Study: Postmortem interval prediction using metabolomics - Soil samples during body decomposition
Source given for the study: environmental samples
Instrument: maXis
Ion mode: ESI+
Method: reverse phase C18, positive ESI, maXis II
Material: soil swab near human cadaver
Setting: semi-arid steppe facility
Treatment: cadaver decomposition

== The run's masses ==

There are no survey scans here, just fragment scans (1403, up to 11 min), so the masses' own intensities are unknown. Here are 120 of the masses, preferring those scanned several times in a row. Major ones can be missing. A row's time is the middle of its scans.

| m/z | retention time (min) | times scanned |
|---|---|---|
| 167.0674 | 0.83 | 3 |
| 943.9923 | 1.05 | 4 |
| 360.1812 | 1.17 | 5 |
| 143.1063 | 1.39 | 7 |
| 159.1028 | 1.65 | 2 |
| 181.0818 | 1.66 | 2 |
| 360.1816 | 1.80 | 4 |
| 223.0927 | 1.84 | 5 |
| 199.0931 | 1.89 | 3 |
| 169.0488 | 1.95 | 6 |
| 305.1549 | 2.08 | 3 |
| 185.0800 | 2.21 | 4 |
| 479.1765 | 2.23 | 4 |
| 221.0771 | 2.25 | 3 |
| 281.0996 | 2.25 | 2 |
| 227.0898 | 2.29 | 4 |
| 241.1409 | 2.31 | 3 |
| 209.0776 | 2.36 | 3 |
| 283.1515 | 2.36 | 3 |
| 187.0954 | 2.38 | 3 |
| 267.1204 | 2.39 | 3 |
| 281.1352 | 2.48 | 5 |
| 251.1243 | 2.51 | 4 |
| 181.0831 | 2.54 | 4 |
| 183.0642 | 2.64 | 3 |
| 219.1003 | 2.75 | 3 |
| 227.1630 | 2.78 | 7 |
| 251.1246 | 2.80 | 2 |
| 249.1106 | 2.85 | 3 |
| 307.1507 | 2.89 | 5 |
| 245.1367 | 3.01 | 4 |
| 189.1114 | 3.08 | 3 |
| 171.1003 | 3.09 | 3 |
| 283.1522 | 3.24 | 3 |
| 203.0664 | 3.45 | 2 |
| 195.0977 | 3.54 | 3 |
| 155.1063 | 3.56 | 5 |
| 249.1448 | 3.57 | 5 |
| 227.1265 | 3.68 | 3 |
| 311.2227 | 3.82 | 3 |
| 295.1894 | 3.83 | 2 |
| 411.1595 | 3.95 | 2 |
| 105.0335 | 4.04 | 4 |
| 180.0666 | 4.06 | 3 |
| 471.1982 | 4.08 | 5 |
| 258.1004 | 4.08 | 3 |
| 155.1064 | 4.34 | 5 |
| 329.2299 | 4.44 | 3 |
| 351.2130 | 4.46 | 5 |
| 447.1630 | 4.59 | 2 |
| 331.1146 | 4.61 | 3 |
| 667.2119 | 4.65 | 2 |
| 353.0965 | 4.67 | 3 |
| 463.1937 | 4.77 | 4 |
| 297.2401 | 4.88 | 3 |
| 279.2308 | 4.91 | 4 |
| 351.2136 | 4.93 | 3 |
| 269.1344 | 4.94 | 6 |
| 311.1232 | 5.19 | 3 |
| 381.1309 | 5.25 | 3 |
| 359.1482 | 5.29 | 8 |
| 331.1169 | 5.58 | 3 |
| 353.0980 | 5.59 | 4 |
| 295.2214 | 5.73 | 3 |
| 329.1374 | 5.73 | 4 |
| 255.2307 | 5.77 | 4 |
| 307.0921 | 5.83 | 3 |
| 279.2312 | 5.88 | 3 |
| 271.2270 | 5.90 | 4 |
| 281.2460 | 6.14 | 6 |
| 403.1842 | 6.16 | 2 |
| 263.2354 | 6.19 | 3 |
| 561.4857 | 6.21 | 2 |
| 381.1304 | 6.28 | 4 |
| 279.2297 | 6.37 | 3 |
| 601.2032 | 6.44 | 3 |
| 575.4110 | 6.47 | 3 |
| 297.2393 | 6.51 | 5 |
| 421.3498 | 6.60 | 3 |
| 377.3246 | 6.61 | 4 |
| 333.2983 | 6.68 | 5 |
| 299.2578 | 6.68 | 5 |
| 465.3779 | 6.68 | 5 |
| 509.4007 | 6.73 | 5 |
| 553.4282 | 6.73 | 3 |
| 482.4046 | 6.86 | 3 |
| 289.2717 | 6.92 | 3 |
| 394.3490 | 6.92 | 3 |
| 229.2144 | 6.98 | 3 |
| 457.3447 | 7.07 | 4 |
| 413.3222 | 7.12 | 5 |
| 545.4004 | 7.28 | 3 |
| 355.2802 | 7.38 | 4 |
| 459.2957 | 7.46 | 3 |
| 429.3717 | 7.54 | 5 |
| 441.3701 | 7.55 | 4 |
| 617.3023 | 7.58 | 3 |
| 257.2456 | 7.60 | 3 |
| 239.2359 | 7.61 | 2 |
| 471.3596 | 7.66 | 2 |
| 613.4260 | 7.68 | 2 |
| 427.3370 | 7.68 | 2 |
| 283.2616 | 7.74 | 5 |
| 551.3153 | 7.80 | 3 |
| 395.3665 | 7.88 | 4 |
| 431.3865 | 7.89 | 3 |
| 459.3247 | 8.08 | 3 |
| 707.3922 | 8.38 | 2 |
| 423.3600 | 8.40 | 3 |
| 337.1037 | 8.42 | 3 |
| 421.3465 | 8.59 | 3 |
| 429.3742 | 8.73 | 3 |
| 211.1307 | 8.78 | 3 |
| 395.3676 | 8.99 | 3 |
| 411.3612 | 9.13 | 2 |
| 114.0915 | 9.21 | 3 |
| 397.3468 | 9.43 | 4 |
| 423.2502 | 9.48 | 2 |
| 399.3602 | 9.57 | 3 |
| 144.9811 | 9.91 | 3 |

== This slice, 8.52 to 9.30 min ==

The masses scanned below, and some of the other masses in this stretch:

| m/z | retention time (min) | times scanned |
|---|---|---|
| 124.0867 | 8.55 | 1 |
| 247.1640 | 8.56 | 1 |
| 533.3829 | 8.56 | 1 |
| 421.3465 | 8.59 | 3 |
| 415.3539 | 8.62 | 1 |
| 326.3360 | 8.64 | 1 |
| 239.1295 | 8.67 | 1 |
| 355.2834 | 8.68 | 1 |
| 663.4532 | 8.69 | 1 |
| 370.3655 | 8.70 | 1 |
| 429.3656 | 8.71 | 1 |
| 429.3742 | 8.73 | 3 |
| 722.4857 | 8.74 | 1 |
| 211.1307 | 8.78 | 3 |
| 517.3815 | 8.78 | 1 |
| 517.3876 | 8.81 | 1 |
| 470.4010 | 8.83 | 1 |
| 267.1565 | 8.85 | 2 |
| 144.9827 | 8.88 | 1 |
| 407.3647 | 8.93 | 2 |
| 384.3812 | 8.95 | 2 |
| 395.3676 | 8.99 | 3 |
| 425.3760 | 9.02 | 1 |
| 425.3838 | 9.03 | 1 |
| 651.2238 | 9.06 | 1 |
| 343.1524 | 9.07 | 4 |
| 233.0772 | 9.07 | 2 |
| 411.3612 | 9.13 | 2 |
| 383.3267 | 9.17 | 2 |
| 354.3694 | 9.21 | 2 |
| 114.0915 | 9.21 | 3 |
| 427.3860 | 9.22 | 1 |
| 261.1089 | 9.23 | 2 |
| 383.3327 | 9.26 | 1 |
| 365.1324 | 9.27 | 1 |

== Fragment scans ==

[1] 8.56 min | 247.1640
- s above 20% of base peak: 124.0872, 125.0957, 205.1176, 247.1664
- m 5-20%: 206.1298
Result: Ion formula probably C12H19N6+. This scan alone may not settle the call. Estimated probability 0.90.
Peak formulas, by exact mass:
  m/z 124.0872 C6H10N3+
  m/z 205.1176 C9H13N6+ (C3H6 lost)
  m/z 247.1664 C12H19N6+ (precursor)

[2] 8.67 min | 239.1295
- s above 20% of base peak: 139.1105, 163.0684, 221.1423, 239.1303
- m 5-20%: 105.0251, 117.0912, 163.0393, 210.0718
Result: Ion formula probably C13H19O4+. This scan alone may not settle the call. Some main peaks are unassigned, so the spectrum may be mixed.

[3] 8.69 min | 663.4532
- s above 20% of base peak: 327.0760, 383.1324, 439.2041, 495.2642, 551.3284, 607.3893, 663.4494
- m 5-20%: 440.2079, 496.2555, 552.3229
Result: Tentatively Tris(2,4-di-tert-butylphenyl)phosphate, CC(C)(C)c1ccc(OP(=O)(Oc2ccc(C(C)(C)C)cc2C(C)(C)C)Oc2ccc(C(C)(C)C)cc2C(C)(C)C)c(C(C)(C)C)c1 or a related isomer (C42H63O4P, [M+H]+). Estimated probability 0.57. Likely class: Organic phosphoric acids and derivatives.
Peak formulas, by exact mass:
  m/z 327.0760 C18H16O4P+
  m/z 439.2041 C26H32O4P+
  m/z 495.2642 C30H40O4P+
  m/z 551.3284 C34H48O4P+
  m/z 607.3893 C38H56O4P+ (C4H8 lost)
Chance of each structure for C42H63O4P [M+H]+:
  0.43 Tris(2,4-di-tert-butylphenyl)phosphate, CC(C)(C)c1ccc(OP(=O)(Oc2ccc(C(C)(C)C)cc2C(C)(C)C)Oc2ccc(C(C)(C)C)cc2C(C)(C)C)c(C(C)(C)C)c1
  0.04 tris(2,6-ditert-butylphenyl) phosphate, CC(C)(C)c1cccc(C(C)(C)C)c1OP(=O)(Oc1c(C(C)(C)C)cccc1C(C)(C)C)Oc1c(C(C)(C)C)cccc1C(C)(C)C
  0.53 something else

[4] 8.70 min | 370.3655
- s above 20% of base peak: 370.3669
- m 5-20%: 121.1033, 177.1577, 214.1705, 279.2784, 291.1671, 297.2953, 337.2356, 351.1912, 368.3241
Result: Ion formula probably C23H48NO2+. This scan alone may not settle the call.

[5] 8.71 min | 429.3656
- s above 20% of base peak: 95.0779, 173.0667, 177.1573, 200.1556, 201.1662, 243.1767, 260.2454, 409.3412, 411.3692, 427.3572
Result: No annotation.

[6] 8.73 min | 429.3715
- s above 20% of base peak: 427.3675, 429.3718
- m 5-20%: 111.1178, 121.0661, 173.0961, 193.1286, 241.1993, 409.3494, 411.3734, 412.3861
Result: Ion formula probably C29H49O2+. This scan alone may not settle the call.

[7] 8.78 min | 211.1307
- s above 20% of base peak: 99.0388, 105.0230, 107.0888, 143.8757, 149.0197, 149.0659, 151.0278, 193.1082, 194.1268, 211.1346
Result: Ion formula probably C12H19O3+. This scan alone may not settle the call. Some main peaks are unassigned, so the spectrum may be mixed.

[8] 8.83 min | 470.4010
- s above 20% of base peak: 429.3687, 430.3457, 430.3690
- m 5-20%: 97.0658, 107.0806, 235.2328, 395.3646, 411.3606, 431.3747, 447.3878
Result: Tentative formulas, best first: C31H52NO2+ 0.38.

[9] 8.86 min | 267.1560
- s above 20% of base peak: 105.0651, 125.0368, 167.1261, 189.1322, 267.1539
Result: Ion formula probably C13H24NaO4+. This scan alone may not settle the call.

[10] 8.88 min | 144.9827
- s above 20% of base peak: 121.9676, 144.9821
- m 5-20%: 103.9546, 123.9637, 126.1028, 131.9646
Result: Ion formula probably C5H2N2NaS+. This scan alone may not settle the call.

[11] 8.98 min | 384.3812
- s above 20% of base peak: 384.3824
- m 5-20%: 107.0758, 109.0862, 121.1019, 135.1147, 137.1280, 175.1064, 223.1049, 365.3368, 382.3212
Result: Ion formula probably C24H50NO2+. This scan alone may not settle the call.

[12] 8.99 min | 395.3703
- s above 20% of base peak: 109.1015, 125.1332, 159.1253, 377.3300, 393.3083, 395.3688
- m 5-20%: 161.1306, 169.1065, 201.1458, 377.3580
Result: Precursor loses H2O to 377.3580. Small ions: 125.1332 C9H17+.

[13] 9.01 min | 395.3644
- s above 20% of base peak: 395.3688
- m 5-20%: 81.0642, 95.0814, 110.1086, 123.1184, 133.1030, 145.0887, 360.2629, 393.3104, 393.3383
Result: Small ions: 123.1184 C9H15+.

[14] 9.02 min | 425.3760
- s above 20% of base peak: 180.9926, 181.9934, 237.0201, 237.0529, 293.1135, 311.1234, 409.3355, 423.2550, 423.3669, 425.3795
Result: Ion formula probably C30H49O+. This scan alone may not settle the call. Some main peaks are unassigned, so the spectrum may be mixed.

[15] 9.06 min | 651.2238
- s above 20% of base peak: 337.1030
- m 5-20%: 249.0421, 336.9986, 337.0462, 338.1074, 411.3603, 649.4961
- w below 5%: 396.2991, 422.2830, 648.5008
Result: Ion formula probably C36H36NaO10+. This scan alone may not settle the call. Estimated probability 0.73.
Peak formulas, by exact mass:
  m/z 249.0421 C12H9O6+

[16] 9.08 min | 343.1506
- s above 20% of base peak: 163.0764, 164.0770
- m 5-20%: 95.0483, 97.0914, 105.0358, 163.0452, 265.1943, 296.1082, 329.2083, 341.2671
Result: Tentatively Di(propylene glycol) dibenzoate, CC(COCC(C)OC(=O)c1ccccc1)OC(=O)c1ccccc1 (C20H22O5, [M+H]+). Estimated probability 0.57. Likely class: Benzene and substituted derivatives. This scan alone may not settle the call.
Peak formulas, by exact mass:
  m/z 95.0483 C6H7O+
  m/z 163.0764 C10H11O2+
Chance of each structure for C20H22O5 [M+H]+:
  0.57 Di(propylene glycol) dibenzoate, CC(COCC(C)OC(=O)c1ccccc1)OC(=O)c1ccccc1
  0.10 2-(2-benzoyloxypropoxy)propyl benzoate, CC(COC(=O)c1ccccc1)OCC(C)OC(=O)c1ccccc1
  0.09 3-(3-benzoyloxypropoxy)propyl benzoate, O=C(OCCCOCCCOC(=O)c1ccccc1)c1ccccc1
  0.08 2-(1-benzoyloxypropan-2-yloxy)propyl benzoate, CC(COC(=O)c1ccccc1)OC(C)COC(=O)c1ccccc1
  0.16 something else

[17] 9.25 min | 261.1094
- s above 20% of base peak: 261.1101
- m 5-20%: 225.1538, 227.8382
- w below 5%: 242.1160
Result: Ion formula probably C15H17O4+. This scan alone may not settle the call.

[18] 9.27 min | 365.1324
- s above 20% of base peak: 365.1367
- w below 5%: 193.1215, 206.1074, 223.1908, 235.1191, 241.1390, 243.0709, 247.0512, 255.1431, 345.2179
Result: Ion formula probably C20H22NaO5+. Another ion of the same compound would help confirm this.

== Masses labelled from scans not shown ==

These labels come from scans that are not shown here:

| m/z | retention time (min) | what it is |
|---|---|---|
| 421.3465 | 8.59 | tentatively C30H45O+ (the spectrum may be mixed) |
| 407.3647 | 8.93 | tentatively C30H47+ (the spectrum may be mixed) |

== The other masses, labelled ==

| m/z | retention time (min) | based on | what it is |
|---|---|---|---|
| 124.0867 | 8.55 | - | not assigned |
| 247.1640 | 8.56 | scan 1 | tentatively C12H19N6+ |
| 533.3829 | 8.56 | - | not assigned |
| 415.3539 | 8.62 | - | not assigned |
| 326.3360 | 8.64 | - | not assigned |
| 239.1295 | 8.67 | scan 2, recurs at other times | tentatively C13H19O4+ (the spectrum may be mixed) (perhaps background, or a peak's tail) |
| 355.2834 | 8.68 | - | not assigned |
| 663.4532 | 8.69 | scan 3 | tentatively Tris(2,4-di-tert-butylphenyl)phosphate or an isomer, C42H63O4P [M+H]+, usually a lab contaminant |
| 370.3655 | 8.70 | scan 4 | tentatively C23H48NO2+ |
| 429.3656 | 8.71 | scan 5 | not assigned |
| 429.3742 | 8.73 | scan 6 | tentatively C29H49O2+ |
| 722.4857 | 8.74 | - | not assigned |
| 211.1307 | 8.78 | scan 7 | tentatively C12H19O3+ (the spectrum may be mixed) |
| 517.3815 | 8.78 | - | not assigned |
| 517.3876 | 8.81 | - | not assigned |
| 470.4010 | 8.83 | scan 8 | not assigned |
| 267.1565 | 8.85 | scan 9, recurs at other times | tentatively C13H24NaO4+ (perhaps background, or a peak's tail) |
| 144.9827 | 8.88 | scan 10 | tentatively C5H2N2NaS+ |
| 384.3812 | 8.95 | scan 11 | tentatively C24H50NO2+ |
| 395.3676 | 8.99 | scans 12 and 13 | not assigned |
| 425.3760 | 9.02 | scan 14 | tentatively C30H49O+ (the spectrum may be mixed) |
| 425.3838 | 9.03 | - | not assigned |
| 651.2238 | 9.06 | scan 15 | tentatively C36H36NaO10+ |
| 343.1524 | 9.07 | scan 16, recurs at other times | tentatively Di(propylene glycol) dibenzoate, C20H22O5 [M+H]+, usually a lab contaminant (perhaps background, or a peak's tail) |
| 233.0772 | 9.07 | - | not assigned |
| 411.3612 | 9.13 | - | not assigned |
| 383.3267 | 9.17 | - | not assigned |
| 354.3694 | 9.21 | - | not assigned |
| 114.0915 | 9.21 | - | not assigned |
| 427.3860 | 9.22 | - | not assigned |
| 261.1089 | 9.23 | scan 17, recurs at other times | tentatively C15H17O4+ (perhaps background, or a peak's tail) |
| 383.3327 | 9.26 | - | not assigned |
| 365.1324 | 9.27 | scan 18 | tentatively C20H22NaO5+ |